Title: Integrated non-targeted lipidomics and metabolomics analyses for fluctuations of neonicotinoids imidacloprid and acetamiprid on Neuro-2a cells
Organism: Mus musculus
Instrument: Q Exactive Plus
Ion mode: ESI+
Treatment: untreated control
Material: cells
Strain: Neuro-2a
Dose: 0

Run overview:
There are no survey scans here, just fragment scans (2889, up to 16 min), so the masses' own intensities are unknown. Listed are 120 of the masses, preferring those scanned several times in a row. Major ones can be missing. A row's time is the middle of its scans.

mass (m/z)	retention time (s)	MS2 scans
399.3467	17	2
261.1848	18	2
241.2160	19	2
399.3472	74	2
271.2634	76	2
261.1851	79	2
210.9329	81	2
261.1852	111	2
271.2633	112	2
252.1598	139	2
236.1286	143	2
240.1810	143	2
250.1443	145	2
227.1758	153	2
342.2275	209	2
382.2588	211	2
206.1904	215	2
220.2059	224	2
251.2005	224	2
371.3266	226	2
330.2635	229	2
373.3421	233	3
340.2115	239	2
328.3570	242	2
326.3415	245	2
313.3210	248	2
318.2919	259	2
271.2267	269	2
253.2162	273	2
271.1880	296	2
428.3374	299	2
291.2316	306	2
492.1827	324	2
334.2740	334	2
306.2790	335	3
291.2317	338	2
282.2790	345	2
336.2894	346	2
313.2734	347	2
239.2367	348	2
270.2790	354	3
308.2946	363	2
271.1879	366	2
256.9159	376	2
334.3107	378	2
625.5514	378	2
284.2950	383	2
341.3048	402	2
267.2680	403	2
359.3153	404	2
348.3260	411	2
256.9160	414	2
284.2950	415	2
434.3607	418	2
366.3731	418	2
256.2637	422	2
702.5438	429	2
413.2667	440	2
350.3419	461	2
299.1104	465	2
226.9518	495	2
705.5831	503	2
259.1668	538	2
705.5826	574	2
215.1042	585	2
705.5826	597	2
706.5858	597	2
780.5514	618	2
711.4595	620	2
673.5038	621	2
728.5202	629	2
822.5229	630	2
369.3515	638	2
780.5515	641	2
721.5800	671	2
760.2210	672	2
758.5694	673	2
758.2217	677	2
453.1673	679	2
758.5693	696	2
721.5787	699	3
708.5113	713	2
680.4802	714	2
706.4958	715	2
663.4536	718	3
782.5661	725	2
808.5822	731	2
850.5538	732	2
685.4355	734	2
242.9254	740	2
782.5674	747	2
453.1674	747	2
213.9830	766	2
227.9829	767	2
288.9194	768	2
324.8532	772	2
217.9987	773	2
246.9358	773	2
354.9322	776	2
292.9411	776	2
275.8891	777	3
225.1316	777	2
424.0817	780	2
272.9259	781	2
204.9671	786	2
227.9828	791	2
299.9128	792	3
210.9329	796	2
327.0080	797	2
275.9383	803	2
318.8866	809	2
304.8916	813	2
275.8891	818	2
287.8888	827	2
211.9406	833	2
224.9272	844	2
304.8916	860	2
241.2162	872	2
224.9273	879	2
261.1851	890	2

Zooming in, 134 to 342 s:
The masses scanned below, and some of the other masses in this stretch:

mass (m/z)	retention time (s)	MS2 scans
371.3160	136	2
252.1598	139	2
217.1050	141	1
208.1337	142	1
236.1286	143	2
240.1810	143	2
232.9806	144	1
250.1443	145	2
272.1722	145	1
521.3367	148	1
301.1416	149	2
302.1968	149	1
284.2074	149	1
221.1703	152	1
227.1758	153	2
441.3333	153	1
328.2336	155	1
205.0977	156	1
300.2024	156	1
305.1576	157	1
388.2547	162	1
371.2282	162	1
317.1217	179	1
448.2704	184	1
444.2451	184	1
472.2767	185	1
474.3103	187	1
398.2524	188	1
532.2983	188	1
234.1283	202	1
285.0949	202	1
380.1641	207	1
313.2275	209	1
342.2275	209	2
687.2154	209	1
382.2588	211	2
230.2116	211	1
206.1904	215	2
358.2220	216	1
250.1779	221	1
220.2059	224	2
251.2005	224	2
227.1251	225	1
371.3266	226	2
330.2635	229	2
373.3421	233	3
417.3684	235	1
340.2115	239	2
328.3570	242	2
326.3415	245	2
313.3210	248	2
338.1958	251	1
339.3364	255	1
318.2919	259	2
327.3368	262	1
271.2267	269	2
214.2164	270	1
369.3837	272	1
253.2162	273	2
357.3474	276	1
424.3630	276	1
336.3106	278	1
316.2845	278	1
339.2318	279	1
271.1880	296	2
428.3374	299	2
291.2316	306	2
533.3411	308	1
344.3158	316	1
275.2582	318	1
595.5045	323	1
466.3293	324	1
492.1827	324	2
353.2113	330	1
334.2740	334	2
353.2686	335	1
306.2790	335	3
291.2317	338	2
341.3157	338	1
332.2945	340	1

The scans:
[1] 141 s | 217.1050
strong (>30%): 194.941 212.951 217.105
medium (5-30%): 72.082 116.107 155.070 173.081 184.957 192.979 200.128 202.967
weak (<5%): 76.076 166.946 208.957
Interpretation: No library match. Formula: undetermined. Low-mass fragments fit 76.076 C3H10NO+, 72.082 C4H10N+.

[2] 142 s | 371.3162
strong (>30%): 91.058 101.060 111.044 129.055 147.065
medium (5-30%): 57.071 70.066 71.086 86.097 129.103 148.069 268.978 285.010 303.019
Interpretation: Likely Di(2-ethylhexyl) adipate, CCCCC(CC)COC(=O)CCCCC(=O)OCC(CC)CCCC or a close isomer (C22H42O4, [M+H]+). Estimated probability 0.83. Likely class: Fatty Acyls.
Candidates for C22H42O4 [M+H]+, with the chance of each: 35% Di(2-ethylhexyl) adipate, CCCCC(CC)COC(=O)CCCCC(=O)OCC(CC)CCCC; 7% Dioctyl adipate, CCCCCCCCOC(=O)CCCCC(=O)OCCCCCCCC; 58% not listed

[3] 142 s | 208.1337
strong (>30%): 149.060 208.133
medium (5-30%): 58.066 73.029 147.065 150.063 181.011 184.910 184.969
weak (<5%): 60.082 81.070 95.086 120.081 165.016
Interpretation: Best ion formula, uncertain: C12H18NO2+. Estimated probability 0.50.

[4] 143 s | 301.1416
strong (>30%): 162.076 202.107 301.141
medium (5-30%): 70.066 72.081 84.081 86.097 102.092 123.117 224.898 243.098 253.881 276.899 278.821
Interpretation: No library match. Formula: undetermined. Low-mass fragments fit 123.117 C9H15+, 102.092 C5H12NO+, 86.097 C5H12N+, 72.081 C4H10N+, 70.066 C4H8N+.

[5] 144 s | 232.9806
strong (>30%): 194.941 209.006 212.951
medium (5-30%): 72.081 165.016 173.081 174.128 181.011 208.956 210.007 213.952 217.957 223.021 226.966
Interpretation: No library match. Formula: undetermined.

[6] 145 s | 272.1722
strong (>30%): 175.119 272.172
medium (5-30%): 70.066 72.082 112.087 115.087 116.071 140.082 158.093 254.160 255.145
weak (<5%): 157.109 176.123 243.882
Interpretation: Tentatively Prolylarginine, N=C(N)NCCCC(NC(=O)C1CCCN1)C(=O)O or a related isomer (C11H21N5O3, [M+H]+). Estimated probability 0.61. Likely class: Carboxylic acids and derivatives.

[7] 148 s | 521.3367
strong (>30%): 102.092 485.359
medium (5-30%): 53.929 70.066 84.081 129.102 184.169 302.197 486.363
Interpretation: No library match. Formula: undetermined. Low-mass fragments fit 102.092 C5H12NO+, 84.081 C5H10N+.

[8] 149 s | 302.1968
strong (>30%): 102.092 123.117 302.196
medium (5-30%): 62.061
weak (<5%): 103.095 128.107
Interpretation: [M+H]+ of C15H27NO5; best candidate, uncertain: CC1(C)CC(OC(=O)CCC(=O)O)CC(C)(C)N1CCO. Estimated probability 0.66.
Candidates for C15H27NO5 [M+H]+, with the chance of each: 66% CC1(C)CC(OC(=O)CCC(=O)O)CC(C)(C)N1CCO; 5% CC1(C)CC(O)CC(C)(C)N1CCOC(=O)CCC(=O)O; 4% CCON1C(C)(C)CC(OC(=O)CCC(=O)O)CC1(C)C; 3% CC(O)N1C(C)(C)CC(OC(=O)CCC(=O)O)CC1(C)C; 22% not listed

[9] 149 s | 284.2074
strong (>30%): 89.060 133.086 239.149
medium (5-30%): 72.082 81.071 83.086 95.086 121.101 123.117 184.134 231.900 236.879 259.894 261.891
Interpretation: C12H30NO6+; most likely C12H26O6 as [M+NH4]+. No structure assigned. Estimated probability 0.84. Likely class: Organooxygen compounds. This scan alone may not settle the call.
Candidates for C12H26O6 [M+NH4]+, with the chance of each: 44% 3,6,9,12,15-Pentaoxaheptadecan-1-ol, CCOCCOCCOCCOCCOCCO; 56% not listed

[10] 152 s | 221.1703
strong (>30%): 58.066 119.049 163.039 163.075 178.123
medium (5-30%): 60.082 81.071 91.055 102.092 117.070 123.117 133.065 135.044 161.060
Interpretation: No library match. Formula: undetermined. Low-mass fragments fit 102.092 C5H12NO+, 60.082 C3H10N+, 58.066 C3H8N+.

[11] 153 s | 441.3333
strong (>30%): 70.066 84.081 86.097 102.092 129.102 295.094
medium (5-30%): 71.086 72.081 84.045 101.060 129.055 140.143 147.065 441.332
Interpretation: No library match. Tentative formulas, best first: C24H45N2O5+, score 0.19. Low-mass fragments fit 129.102 C6H13N2O+, 102.092 C5H12NO+, 86.097 C5H12N+, 84.081 C5H10N+, 70.066 C4H8N+. Possible markers: 86.097 (leucine or isoleucine immonium), 84.081 (lysine or pipecolate immonium), 70.066 (proline immonium).

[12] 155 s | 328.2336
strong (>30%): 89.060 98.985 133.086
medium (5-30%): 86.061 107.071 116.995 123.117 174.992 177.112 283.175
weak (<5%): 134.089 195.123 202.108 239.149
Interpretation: Best ion formula, uncertain: C14H34NO7+. Estimated probability 0.67.
Candidates for C14H30O7 [M+NH4]+, with the chance of each: 51% CCOCCOCCOCCOCCOCCOCCO; 49% not listed

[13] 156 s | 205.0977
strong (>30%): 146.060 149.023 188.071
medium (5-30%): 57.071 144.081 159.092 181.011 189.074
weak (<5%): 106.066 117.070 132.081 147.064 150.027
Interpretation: Fragment formulas: 188.071 C11H10NO2+, 159.092 C10H11N2+, 146.060 C9H8NO+, 144.081 C10H10N+. [M+H]+ of C11H12N2O2, probably Tryptophan, NC(Cc1c[nH]c2ccccc12)C(=O)O. Estimated probability 0.81. Likely class: Indoles and derivatives.
Candidates for C11H12N2O2 [M+H]+, with the chance of each: 81% Tryptophan, NC(Cc1c[nH]c2ccccc12)C(=O)O; 19% not listed

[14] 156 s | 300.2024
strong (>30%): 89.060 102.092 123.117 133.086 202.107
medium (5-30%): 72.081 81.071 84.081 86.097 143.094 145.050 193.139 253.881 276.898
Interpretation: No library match. Formula: undetermined. Low-mass fragments fit 89.060 C4H9O2+, 86.097 C5H12N+, 84.081 C5H10N+, 81.071 C6H9+, 72.081 C4H10N+. Possible markers: 89.060 (polyethylene glycol unit).

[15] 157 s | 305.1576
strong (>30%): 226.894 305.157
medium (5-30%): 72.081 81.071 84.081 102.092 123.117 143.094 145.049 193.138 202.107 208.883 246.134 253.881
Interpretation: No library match. Formula: undetermined. Low-mass fragments fit 123.117 C9H15+, 102.092 C5H12NO+, 84.081 C5H10N+, 81.071 C6H9+, 72.081 C4H10N+. Possible markers: 84.081 (lysine or pipecolate immonium).

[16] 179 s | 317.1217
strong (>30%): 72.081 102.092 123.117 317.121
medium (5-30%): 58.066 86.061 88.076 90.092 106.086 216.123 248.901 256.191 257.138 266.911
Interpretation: Best ion formula, uncertain: C12H22NaO8+. This spectrum alone may not be enough to confirm it. Much of the strong signal is not assigned to this ion.

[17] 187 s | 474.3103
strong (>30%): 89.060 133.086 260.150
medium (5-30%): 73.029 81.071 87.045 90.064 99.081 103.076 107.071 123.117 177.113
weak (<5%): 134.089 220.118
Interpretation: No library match. Formula: undetermined. Low-mass fragments fit 133.086 C6H13O3+, 123.117 C9H15+, 99.081 C6H11O+, 89.060 C4H9O2+, 87.045 C4H7O2+. Possible markers: 133.086 (polyethylene glycol unit), 89.060 (polyethylene glycol unit).

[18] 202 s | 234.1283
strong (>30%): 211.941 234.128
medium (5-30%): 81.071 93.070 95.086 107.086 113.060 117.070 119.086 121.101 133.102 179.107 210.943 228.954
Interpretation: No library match. Formula: undetermined. Low-mass fragments fit 113.060 C6H9O2+, 95.086 C7H11+, 81.071 C6H9+.

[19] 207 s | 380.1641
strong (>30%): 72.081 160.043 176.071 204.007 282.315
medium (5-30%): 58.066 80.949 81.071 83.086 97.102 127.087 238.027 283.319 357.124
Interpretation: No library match. Formula: undetermined. Low-mass fragments fit 127.087 C6H11N2O+, 97.102 C7H13+, 83.086 C6H11+, 81.071 C6H9+, 72.081 C4H10N+.

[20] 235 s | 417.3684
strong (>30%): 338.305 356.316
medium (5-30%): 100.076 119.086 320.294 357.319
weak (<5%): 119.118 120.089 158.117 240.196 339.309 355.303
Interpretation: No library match. Tentative formulas, best first: C23H49N2O4+, score 0.41. Low-mass fragments fit 119.086 C9H11+, 100.076 C5H10NO+.

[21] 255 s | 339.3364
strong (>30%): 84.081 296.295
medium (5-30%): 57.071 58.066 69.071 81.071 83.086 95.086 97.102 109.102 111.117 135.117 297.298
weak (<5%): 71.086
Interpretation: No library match. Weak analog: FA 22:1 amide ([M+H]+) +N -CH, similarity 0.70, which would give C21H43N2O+. Tentative formulas, best first: C21H43N2O+, score 0.87. Top candidate: [M+H]+ of C21H42N2O. Low-mass fragments fit 97.102 C7H13+, 95.086 C7H11+, 84.081 C5H10N+, 83.086 C6H11+, 69.071 C5H9+. Possible markers: 84.081 (lysine or pipecolate immonium).

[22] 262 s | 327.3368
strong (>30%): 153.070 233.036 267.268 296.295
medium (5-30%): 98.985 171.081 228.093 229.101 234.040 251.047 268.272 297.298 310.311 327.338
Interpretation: Best ion formula, uncertain: C20H43N2O+.

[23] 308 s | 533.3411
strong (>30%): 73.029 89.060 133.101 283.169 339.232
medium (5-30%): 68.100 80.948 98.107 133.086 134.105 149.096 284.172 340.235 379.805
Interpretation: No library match. Formula: undetermined. Low-mass fragments fit 149.096 C10H13O+, 133.101 C10H13+, 133.086 C6H13O3+, 89.060 C4H9O2+, 73.029 C3H5O2+. Possible markers: 89.060 (polyethylene glycol unit).

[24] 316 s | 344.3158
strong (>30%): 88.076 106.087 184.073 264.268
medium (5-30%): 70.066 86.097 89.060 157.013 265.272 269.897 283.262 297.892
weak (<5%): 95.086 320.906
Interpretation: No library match. Formula: undetermined. Low-mass fragments fit 106.087 C4H12NO2+, 89.060 C4H9O2+, 88.076 C4H10NO+, 86.097 C5H12N+, 70.066 C4H8N+.

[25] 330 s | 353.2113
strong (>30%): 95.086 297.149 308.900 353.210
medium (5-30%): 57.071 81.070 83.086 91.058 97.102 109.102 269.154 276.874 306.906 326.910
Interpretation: Best ion formula, uncertain: C23H29O3+. Estimated probability 0.53.

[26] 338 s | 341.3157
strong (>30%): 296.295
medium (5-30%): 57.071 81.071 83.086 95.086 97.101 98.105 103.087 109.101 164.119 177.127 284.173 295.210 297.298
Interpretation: Best ion formula, uncertain: C20H41N2O2+. Estimated probability 0.84.

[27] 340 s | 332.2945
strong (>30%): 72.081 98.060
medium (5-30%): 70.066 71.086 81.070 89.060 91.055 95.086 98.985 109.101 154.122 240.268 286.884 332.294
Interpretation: Tentatively the lipid FA 18:3 amide of pyrrolidine (C22H37NO, [M+H]+). Estimated probability 0.55.

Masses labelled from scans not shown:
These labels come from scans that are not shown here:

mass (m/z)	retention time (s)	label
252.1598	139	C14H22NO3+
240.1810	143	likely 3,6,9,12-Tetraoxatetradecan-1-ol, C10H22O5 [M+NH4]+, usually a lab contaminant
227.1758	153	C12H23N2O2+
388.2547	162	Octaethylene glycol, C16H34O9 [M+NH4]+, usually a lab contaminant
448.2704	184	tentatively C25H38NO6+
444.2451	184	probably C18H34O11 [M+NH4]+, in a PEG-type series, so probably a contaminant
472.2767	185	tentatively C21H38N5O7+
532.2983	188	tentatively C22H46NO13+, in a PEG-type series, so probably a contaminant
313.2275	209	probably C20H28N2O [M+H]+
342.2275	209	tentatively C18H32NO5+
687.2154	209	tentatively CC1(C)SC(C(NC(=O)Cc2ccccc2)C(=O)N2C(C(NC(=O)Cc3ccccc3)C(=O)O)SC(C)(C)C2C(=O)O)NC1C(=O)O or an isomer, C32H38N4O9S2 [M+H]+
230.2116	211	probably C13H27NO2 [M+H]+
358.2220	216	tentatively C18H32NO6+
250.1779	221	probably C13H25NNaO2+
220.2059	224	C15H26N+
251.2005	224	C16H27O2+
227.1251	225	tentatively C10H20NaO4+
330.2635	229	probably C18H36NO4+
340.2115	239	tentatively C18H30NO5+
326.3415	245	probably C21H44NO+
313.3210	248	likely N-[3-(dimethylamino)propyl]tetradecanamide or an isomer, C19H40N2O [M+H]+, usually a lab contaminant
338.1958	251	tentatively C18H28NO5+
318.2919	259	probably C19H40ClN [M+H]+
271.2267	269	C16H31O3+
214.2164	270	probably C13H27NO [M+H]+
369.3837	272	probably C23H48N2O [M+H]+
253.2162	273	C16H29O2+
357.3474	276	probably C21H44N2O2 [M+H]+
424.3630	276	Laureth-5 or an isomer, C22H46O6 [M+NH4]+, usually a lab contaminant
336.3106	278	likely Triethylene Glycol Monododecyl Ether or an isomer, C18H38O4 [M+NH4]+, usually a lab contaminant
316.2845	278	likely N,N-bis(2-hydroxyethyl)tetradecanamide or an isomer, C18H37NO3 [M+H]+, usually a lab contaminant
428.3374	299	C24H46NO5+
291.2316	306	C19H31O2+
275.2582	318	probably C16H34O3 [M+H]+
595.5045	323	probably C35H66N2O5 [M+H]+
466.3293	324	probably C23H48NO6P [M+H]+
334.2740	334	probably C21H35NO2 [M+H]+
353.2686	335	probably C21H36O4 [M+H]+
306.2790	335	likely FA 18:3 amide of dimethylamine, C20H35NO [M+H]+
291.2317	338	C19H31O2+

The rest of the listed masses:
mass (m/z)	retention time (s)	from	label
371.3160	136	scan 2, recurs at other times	likely Di(2-ethylhexyl) adipate or an isomer, C22H42O4 [M+H]+, usually a lab contaminant (perhaps background, or a peak's tail)
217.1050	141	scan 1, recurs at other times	unlabelled (perhaps background, or a peak's tail)
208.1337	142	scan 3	tentatively C12H18NO2+
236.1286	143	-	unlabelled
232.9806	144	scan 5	unlabelled
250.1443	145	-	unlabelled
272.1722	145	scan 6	tentatively Prolylarginine or an isomer, C11H21N5O3 [M+H]+
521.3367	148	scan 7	unlabelled
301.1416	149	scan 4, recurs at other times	unlabelled (perhaps background, or a peak's tail)
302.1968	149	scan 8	tentatively CC1(C)CC(OC(=O)CCC(=O)O)CC(C)(C)N1CCO, C15H27NO5 [M+H]+, usually a lab contaminant
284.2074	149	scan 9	probably C12H26O6 [M+NH4]+, in a PEG-type series, so probably a contaminant
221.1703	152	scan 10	unlabelled
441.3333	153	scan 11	unlabelled
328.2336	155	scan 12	tentatively C14H34NO7+, in a PEG-type series, so probably a contaminant
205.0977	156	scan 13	likely Tryptophan, C11H12N2O2 [M+H]+
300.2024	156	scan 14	unlabelled
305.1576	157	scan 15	unlabelled
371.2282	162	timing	probably [M+H]+ of the molecule that gives 388.2547 (Octaethylene glycol), usually a lab contaminant
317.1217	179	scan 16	tentatively C12H22NaO8+ (the spectrum may be mixed)
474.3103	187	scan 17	unlabelled
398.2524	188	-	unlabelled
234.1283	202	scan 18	unlabelled
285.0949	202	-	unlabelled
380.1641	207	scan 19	unlabelled
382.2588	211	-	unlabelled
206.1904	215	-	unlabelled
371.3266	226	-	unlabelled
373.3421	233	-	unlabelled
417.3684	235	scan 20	unlabelled
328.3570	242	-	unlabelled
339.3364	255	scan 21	unlabelled
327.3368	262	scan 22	tentatively C20H43N2O+
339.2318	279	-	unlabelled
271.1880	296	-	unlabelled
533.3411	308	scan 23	unlabelled
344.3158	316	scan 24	unlabelled
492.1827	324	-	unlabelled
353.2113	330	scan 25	tentatively C23H29O3+
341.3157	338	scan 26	tentatively C20H41N2O2+
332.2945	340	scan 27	tentatively FA 18:3 amide of pyrrolidine, C22H37NO [M+H]+

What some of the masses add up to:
- At 162 s, 2 masses probably come from one molecule, Octaethylene glycol (C16H34O9), usually a lab contaminant: 388.2547 [M+NH4]+ and 371.2282 [M+H]+.